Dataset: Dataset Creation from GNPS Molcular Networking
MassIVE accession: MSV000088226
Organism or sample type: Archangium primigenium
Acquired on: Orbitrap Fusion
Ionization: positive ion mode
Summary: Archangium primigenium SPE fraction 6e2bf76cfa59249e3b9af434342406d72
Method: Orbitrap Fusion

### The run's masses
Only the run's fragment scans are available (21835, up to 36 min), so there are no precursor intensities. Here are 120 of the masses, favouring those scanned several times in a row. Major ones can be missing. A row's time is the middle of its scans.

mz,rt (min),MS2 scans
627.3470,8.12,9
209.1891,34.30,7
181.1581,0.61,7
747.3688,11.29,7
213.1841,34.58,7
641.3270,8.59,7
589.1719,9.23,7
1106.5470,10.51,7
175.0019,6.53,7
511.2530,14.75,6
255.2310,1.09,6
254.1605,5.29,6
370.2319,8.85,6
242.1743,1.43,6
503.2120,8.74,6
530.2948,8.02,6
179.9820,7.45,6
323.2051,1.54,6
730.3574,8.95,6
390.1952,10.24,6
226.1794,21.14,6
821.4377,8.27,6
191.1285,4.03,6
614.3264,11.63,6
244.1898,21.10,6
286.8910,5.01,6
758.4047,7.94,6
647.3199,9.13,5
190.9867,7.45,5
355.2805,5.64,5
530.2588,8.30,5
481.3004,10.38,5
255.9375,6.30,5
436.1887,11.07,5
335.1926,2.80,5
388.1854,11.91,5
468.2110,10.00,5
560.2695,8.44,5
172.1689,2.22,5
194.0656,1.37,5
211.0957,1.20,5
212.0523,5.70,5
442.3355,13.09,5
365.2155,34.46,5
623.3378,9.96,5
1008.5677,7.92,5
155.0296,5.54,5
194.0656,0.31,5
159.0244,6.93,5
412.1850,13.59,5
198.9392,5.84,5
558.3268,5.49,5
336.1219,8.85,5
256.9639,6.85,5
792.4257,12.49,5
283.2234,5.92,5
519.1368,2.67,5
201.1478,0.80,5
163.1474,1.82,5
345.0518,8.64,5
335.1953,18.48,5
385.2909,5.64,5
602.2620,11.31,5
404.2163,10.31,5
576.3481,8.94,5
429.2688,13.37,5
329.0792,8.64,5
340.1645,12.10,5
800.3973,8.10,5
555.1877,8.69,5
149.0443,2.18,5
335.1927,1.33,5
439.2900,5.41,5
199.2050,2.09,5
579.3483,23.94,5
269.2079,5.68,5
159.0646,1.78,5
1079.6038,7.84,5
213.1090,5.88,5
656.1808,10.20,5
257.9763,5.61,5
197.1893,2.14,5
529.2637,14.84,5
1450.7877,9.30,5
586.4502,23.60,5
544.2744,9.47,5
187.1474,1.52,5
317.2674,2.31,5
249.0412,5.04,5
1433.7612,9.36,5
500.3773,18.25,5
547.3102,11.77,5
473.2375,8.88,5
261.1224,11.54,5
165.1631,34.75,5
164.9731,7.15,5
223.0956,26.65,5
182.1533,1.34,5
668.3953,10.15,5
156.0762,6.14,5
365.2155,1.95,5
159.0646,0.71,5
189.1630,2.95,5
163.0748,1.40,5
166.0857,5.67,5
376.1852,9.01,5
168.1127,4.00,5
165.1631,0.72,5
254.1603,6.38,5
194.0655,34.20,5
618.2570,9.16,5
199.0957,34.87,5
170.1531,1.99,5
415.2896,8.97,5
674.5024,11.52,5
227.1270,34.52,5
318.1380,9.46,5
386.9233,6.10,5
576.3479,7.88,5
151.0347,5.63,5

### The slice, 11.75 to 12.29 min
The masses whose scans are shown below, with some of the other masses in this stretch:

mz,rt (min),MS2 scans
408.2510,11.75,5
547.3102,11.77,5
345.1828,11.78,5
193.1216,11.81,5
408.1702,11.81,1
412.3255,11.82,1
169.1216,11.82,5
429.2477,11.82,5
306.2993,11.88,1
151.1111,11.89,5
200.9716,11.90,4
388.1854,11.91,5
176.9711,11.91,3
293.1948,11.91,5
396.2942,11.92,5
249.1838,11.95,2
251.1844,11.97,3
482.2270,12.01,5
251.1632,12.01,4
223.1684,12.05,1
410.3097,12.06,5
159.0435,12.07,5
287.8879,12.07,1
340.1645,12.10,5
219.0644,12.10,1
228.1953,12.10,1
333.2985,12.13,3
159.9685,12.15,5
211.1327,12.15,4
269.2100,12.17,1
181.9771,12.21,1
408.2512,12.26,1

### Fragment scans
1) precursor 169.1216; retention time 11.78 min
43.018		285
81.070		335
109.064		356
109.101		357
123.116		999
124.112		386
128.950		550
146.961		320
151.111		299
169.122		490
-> Likely formula C10H16O2 ([M+H]+, ion C10H17O2+).
Peak assignments: 169.122: precursor; 151.111: C10H15O+ loss of H2O; 123.116: C9H15+ loss of CH2O2; 109.101: C8H13+ loss of C2H4O2; 109.064: C7H9O+ loss of C3H8O; 81.070: C6H9+ loss of C4H8O2; 43.018: C2H3O+

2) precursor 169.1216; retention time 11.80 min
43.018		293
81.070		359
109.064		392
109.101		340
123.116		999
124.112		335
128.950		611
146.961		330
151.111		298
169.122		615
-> Likely formula C10H16O2 ([M+H]+, ion C10H17O2+).
Peak assignments: 169.122: precursor; 151.111: C10H15O+ loss of H2O; 123.116: C9H15+ loss of CH2O2; 109.101: C8H13+ loss of C2H4O2; 109.064: C7H9O+ loss of C3H8O; 81.070: C6H9+ loss of C4H8O2; 43.018: C2H3O+

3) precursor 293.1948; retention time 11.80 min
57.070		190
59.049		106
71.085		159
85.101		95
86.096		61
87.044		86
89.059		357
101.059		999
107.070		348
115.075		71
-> Likely formula C14H28O6 ([M+H]+, ion C14H29O6+).
Peak assignments: 115.075: C6H11O2+; 107.070: C4H11O3+; 101.059: C5H9O2+; 89.059: C4H9O2+; 87.044: C4H7O2+; 85.101: C6H13+; 71.085: C5H11+; 59.049: C3H7O+; 57.070: C4H9+

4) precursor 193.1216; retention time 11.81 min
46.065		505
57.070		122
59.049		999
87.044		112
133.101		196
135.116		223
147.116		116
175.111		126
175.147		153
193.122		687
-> Ion formula C12H17O2+; adduct and structure open. Possibly formed in the source.
Peak assignments: 193.122: precursor; 175.111: C12H15O+ loss of H2O; 147.116: C11H15+ loss of CH2O2; 135.116: C10H15+ loss of C2H2O2; 133.101: C10H13+ loss of C2H4O2; 87.044: C4H7O2+; 59.049: C3H7O+; 57.070: C4H9+

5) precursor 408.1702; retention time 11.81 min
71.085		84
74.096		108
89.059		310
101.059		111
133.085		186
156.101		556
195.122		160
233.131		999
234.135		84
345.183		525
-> Low-mass fragments fit 156.101 C8H14NO2+, 133.085 C6H13O3+, 101.059 C5H9O2+, 89.059 C4H9O2+, 74.096 C4H12N+, 71.085 C5H11+. Formula: undetermined. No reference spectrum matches.

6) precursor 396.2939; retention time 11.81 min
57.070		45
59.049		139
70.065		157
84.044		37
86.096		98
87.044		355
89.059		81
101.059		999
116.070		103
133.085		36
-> Likely formula C19H38O7 ([M+NH4]+, ion C19H42NO7+).
Peak assignments: 101.059: C5H9O2+; 89.059: C4H9O2+; 87.044: C4H7O2+; 59.049: C3H7O+; 57.070: C4H9+

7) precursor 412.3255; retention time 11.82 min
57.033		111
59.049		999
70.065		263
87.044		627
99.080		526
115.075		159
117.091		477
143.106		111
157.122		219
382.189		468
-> Ion formula C20H46NO7+; adduct and structure open.
Peak assignments: 157.122: C9H17O2+; 143.106: C8H15O2+; 117.091: C6H13O2+; 115.075: C6H11O2+; 99.080: C6H11O+; 87.044: C4H7O2+; 59.049: C3H7O+; 57.033: C3H5O+

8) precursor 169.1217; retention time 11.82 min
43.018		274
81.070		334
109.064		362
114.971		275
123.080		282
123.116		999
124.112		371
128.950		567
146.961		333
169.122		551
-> Likely formula C10H16O2 ([M+H]+, ion C10H17O2+).
Peak assignments: 169.122: precursor; 123.116: C9H15+ loss of CH2O2; 123.080: C8H11O+ loss of C2H6O; 109.064: C7H9O+ loss of C3H8O; 81.070: C6H9+ loss of C4H8O2; 43.018: C2H3O+

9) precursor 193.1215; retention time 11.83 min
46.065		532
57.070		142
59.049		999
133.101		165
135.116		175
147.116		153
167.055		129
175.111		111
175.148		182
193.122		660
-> Ion formula C12H17O2+; adduct and structure open. Possibly formed in the source.
Peak assignments: 193.122: precursor; 175.111: C12H15O+ loss of H2O; 147.116: C11H15+ loss of CH2O2; 135.116: C10H15+ loss of C2H2O2; 133.101: C10H13+ loss of C2H4O2; 59.049: C3H7O+; 57.070: C4H9+

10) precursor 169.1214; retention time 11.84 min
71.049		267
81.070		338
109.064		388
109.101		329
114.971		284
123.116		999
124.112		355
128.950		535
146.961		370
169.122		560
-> Likely formula C10H16O2 ([M+H]+, ion C10H17O2+).
Peak assignments: 169.122: precursor; 123.116: C9H15+ loss of CH2O2; 109.101: C8H13+ loss of C2H4O2; 109.064: C7H9O+ loss of C3H8O; 81.070: C6H9+ loss of C4H8O2; 71.049: C4H7O+ loss of C6H10O

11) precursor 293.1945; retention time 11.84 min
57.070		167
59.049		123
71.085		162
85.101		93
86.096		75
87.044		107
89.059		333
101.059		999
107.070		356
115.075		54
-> Likely formula C14H28O6 ([M+H]+, ion C14H29O6+).
Peak assignments: 115.075: C6H11O2+; 107.070: C4H11O3+; 101.059: C5H9O2+; 89.059: C4H9O2+; 87.044: C4H7O2+; 85.101: C6H13+; 71.085: C5H11+; 59.049: C3H7O+; 57.070: C4H9+

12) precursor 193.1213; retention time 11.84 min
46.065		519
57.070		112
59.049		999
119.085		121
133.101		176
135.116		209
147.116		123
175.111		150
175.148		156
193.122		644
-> Ion formula C12H17O2+; adduct and structure open. Possibly formed in the source.
Peak assignments: 193.122: precursor; 175.111: C12H15O+ loss of H2O; 147.116: C11H15+ loss of CH2O2; 135.116: C10H15+ loss of C2H2O2; 133.101: C10H13+ loss of C2H4O2; 119.085: C9H11+ loss of C3H6O2; 59.049: C3H7O+; 57.070: C4H9+

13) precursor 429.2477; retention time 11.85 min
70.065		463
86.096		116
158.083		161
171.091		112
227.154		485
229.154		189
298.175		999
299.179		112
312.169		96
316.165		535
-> Best ion formula, uncertain: C23H33N4O4+.
Peak assignments: 316.165: C17H22N3O3+; 312.169: C18H22N3O2+; 298.175: C14H24N3O4+; 229.154: C11H21N2O3+; 227.154: C15H19N2+; 171.091: C11H11N2+; 158.083: C10H10N2+•; 86.096: C5H12N+; 70.065: C4H8N+

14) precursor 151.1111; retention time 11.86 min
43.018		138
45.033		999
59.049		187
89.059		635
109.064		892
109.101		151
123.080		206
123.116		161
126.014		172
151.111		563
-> Ion formula C10H15O+; adduct and structure open.
Peak assignments: 151.111: precursor; 123.116: C9H15+ loss of CO; 123.080: C8H11O+ loss of C2H4; 109.101: C8H13+ loss of C2H2O; 109.064: C7H9O+ loss of C3H6; 59.049: C3H7O+ loss of C7H8; 45.033: C2H5O+; 43.018: C2H3O+

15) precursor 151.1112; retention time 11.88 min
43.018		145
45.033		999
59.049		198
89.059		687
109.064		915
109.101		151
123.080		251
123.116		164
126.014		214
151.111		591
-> Ion formula C10H15O+; adduct and structure open.
Peak assignments: 151.111: precursor; 123.116: C9H15+ loss of CO; 123.080: C8H11O+ loss of C2H4; 109.101: C8H13+ loss of C2H2O; 109.064: C7H9O+ loss of C3H6; 59.049: C3H7O+ loss of C7H8; 45.033: C2H5O+; 43.018: C2H3O+

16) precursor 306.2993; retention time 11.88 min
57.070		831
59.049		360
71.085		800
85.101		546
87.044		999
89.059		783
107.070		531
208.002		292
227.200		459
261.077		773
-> Ion formula C17H40NO3+; adduct and structure open.
Peak assignments: 107.070: C4H11O3+; 87.044: C4H7O2+; 85.101: C6H13+; 71.085: C5H11+; 59.049: C3H7O+; 57.070: C4H9+

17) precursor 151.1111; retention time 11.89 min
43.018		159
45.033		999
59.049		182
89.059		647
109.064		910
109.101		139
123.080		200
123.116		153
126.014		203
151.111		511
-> Ion formula C10H15O+; adduct and structure open.
Peak assignments: 151.111: precursor; 123.116: C9H15+ loss of CO; 123.080: C8H11O+ loss of C2H4; 109.101: C8H13+ loss of C2H2O; 109.064: C7H9O+ loss of C3H6; 59.049: C3H7O+ loss of C7H8; 45.033: C2H5O+; 43.018: C2H3O+

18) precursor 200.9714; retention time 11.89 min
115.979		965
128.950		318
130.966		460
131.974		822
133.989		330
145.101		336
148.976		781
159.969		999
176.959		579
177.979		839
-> Likely inorganic or metal-containing ion.

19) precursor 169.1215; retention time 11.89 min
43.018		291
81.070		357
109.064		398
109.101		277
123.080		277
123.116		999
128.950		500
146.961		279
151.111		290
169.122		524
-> Likely formula C10H16O2 ([M+H]+, ion C10H17O2+).
Peak assignments: 169.122: precursor; 151.111: C10H15O+ loss of H2O; 123.116: C9H15+ loss of CH2O2; 123.080: C8H11O+ loss of C2H6O; 109.101: C8H13+ loss of C2H4O2; 109.064: C7H9O+ loss of C3H8O; 81.070: C6H9+ loss of C4H8O2; 43.018: C2H3O+

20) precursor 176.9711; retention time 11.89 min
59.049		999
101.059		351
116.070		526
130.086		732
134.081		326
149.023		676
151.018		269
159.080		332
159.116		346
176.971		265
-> Formula: undetermined. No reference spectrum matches.

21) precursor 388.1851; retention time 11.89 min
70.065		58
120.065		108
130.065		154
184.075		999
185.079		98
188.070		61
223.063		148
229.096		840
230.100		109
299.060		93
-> Best formula C20H25N3O5 as [M+H]+; not identified further.
Peak assignments: 229.096: C13H13N2O2+; 223.063: C14H9NO2+•; 188.070: C11H10NO2+; 184.075: C12H10NO+; 130.065: C9H8N+; 120.065: C4H10NO3+; 70.065: C4H8N+

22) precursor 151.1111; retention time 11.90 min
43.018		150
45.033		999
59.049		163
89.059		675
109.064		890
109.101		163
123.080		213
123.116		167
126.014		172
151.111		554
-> Ion formula C10H15O+; adduct and structure open.
Peak assignments: 151.111: precursor; 123.116: C9H15+ loss of CO; 123.080: C8H11O+ loss of C2H4; 109.101: C8H13+ loss of C2H2O; 109.064: C7H9O+ loss of C3H6; 59.049: C3H7O+ loss of C7H8; 45.033: C2H5O+; 43.018: C2H3O+

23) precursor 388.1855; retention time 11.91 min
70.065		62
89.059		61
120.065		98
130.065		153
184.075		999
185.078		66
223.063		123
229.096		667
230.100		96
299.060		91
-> Best formula C20H25N3O5 as [M+H]+; not identified further.
Peak assignments: 229.096: C13H13N2O2+; 184.075: C12H10NO+; 130.065: C9H8N+; 120.065: C4H10NO3+; 70.065: C4H8N+

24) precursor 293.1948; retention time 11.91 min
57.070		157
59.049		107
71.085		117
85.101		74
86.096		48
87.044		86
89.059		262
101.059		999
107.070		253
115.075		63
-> Likely formula C14H28O6 ([M+H]+, ion C14H29O6+).
Peak assignments: 115.075: C6H11O2+; 107.070: C4H11O3+; 101.059: C5H9O2+; 89.059: C4H9O2+; 87.044: C4H7O2+; 85.101: C6H13+; 71.085: C5H11+; 59.049: C3H7O+; 57.070: C4H9+

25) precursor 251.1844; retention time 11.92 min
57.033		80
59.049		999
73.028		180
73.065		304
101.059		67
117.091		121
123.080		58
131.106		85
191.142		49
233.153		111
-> Likely formula C12H26O5 ([M+H]+, ion C12H27O5+). Class: Organooxygen compounds.
Peak assignments: 131.106: C7H15O2+; 123.080: C8H11O+; 117.091: C6H13O2+; 101.059: C5H9O2+; 73.065: C4H9O+; 73.028: C3H5O2+; 59.049: C3H7O+; 57.033: C3H5O+

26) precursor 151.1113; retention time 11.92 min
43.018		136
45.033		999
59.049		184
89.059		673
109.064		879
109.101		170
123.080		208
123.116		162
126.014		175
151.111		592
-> Ion formula C10H15O+; adduct and structure open.
Peak assignments: 151.111: precursor; 123.116: C9H15+ loss of CO; 123.080: C8H11O+ loss of C2H4; 109.101: C8H13+ loss of C2H2O; 109.064: C7H9O+ loss of C3H6; 59.049: C3H7O+ loss of C7H8; 45.033: C2H5O+; 43.018: C2H3O+

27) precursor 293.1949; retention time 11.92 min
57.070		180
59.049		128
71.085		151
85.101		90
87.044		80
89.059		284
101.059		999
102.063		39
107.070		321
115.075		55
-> Likely formula C14H28O6 ([M+H]+, ion C14H29O6+).
Peak assignments: 115.075: C6H11O2+; 107.070: C4H11O3+; 101.059: C5H9O2+; 89.059: C4H9O2+; 87.044: C4H7O2+; 85.101: C6H13+; 71.085: C5H11+; 59.049: C3H7O+; 57.070: C4H9+

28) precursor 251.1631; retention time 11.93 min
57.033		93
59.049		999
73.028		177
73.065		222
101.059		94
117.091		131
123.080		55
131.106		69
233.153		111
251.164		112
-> Ion formula C15H23O3+; adduct and structure open.
Peak assignments: 251.164: precursor; 233.153: C15H21O2+ loss of H2O; 131.106: C7H15O2+; 123.080: C8H11O+; 117.091: C6H13O2+; 101.059: C5H9O2+; 73.065: C4H9O+; 73.028: C3H5O2+; 59.049: C3H7O+; 57.033: C3H5O+

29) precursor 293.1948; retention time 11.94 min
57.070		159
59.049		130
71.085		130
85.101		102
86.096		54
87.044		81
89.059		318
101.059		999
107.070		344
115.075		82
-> Likely formula C14H28O6 ([M+H]+, ion C14H29O6+).
Peak assignments: 115.075: C6H11O2+; 107.070: C4H11O3+; 101.059: C5H9O2+; 89.059: C4H9O2+; 87.044: C4H7O2+; 85.101: C6H13+; 71.085: C5H11+; 59.049: C3H7O+; 57.070: C4H9+

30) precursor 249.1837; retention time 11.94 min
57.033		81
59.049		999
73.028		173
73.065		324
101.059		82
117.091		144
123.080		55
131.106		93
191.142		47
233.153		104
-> Ion formula C16H25O2+; adduct and structure open.
Peak assignments: 233.153: C15H21O2+ loss of CH4; 191.142: C13H19O+ loss of C3H6O; 131.106: C7H15O2+; 123.080: C8H11O+; 117.091: C6H13O2+; 101.059: C5H9O2+; 73.065: C4H9O+; 73.028: C3H5O2+; 59.049: C3H7O+; 57.033: C3H5O+

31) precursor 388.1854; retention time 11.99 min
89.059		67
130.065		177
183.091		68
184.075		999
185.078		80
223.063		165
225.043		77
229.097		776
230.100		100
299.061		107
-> Low-mass fragments fit 130.065 C9H8N+, 89.059 C4H9O2+. Formula: undetermined. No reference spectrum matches.

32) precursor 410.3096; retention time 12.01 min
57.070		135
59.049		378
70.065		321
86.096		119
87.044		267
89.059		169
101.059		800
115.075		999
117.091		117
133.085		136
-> Best ion formula, uncertain: C20H44NO7+.
Peak assignments: 133.085: C6H13O3+; 117.091: C6H13O2+; 115.075: C6H11O2+; 101.059: C5H9O2+; 89.059: C4H9O2+; 87.044: C4H7O2+; 59.049: C3H7O+; 57.070: C4H9+

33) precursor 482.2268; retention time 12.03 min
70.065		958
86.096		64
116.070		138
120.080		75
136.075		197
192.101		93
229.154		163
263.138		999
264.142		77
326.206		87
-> Low-mass fragments fit 136.075 C8H10NO+, 120.080 C8H10N+, 116.070 C5H10NO2+, 86.096 C5H12N+, 70.065 C4H8N+. Candidate ion formulas, none certain: C26H32N3O6+ 0.49. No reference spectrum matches.

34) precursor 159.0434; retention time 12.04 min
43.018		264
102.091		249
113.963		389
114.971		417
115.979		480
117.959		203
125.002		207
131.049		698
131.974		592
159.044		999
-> Best ion formula, uncertain: C10H7O2+.

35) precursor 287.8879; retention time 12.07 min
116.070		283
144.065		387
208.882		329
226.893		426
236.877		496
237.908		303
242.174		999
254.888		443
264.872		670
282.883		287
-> Formula: undetermined. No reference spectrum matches.

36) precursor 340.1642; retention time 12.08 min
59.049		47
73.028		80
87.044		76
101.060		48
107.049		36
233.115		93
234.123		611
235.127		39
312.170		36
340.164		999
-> Likely formula C19H21N3O3 ([M+H]+, ion C19H22N3O3+).
Peak assignments: 340.164: precursor; 312.170: C18H22N3O2+ loss of CO; 234.123: C12H16N3O2+; 233.115: C12H15N3O2+•; 107.049: C7H7O+; 101.060: C5H9O2+; 87.044: C4H7O2+; 73.028: C3H5O2+; 59.049: C3H7O+

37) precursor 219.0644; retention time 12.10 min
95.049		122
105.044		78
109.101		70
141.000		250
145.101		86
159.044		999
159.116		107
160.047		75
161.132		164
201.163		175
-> Best ion formula, uncertain: C12H11O4+.
Peak assignments: 159.044: C10H7O2+ loss of C2H4O2; 95.049: C6H7O+

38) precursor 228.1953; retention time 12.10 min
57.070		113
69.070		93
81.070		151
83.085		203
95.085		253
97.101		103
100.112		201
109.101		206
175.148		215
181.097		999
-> Ion formula C13H26NO2+; adduct and structure open.
Peak assignments: 175.148: C13H19+ loss of 2 H2O + NH3; 109.101: C8H13+; 97.101: C7H13+; 95.085: C7H11+; 83.085: C6H11+; 81.070: C6H9+; 69.070: C5H9+; 57.070: C4H9+

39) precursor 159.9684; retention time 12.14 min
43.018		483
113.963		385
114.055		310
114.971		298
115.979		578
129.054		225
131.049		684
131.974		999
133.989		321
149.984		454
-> Reads as iron adduct ion (FeC3H6NO3+).

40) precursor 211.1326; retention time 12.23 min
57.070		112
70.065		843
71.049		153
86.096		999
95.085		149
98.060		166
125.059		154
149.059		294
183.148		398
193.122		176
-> Losses from the precursor: H2O to 193.122. Low-mass fragments fit 125.059 C7H9O2+, 95.085 C7H11+, 86.096 C5H12N+, 71.049 C4H7O+, 57.070 C4H9+. Formula: undetermined. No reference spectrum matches.

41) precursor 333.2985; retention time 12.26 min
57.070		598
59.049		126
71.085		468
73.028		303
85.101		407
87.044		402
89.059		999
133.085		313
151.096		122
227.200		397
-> [M+H]+ of C19H40O4; a weak lead is 2-[2-(2-tridecoxyethoxy)ethoxy]ethanol, CCCCCCCCCCCCCOCCOCCOCCO or something close to it. Class: Organooxygen compounds.
Candidates for C19H40O4 [M+H]+, with the chance of each: 2-[2-(2-tridecoxyethoxy)ethoxy]ethanol, CCCCCCCCCCCCCOCCOCCOCCO: 37%; none of these: 63%
Peak assignments: 151.096: C6H15O4+; 87.044: C4H7O2+; 85.101: C6H13+; 73.028: C3H5O2+; 71.085: C5H11+; 59.049: C3H7O+; 57.070: C4H9+

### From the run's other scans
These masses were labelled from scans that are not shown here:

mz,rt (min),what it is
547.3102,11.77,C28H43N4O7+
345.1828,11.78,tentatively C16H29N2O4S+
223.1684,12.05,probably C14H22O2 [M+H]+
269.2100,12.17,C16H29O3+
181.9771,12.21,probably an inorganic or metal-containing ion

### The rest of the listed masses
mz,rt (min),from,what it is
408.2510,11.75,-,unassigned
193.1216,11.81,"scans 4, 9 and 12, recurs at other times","C12H17O2+ (perhaps background, or a peak's tail)"
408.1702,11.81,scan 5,unassigned
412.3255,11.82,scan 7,C20H46NO7+
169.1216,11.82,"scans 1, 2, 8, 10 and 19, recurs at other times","probably C10H16O2 [M+H]+ (perhaps background, or a peak's tail)"
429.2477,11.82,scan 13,tentatively C23H33N4O4+
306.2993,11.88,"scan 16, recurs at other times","C17H40NO3+ (perhaps background, or a peak's tail)"
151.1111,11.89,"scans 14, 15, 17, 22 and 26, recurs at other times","C10H15O+ (perhaps background, or a peak's tail)"
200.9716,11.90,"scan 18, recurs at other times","probably an inorganic or metal-containing ion (perhaps background, or a peak's tail)"
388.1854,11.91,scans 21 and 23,probably C20H25N3O5 [M+H]+
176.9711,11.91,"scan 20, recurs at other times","unassigned (perhaps background, or a peak's tail)"
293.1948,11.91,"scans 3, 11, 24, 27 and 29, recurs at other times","probably C14H28O6 [M+H]+ (perhaps background, or a peak's tail)"
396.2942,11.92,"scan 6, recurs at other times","probably C19H38O7 [M+NH4]+ (perhaps background, or a peak's tail)"
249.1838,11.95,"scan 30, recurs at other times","C16H25O2+ (perhaps background, or a peak's tail)"
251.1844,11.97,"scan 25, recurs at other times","probably C12H26O5 [M+H]+ (perhaps background, or a peak's tail)"
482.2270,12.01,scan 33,unassigned
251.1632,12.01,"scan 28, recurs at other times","C15H23O3+ (perhaps background, or a peak's tail)"
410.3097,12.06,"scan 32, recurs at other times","tentatively C20H44NO7+ (perhaps background, or a peak's tail)"
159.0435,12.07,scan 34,tentatively C10H7O2+
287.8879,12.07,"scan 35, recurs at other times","unassigned (perhaps background, or a peak's tail)"
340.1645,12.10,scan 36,probably C19H21N3O3 [M+H]+
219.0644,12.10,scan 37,tentatively C12H11O4+
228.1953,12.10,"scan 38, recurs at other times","C13H26NO2+ (perhaps background, or a peak's tail)"
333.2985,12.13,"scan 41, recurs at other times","tentatively 2-[2-(2-tridecoxyethoxy)ethoxy]ethanol or an isomer, C19H40O4 [M+H]+, usually a lab contaminant (perhaps background, or a peak's tail)"
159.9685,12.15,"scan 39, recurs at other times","probably an iron adduct ion (perhaps background, or a peak's tail)"
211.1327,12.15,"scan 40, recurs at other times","unassigned (perhaps background, or a peak's tail)"
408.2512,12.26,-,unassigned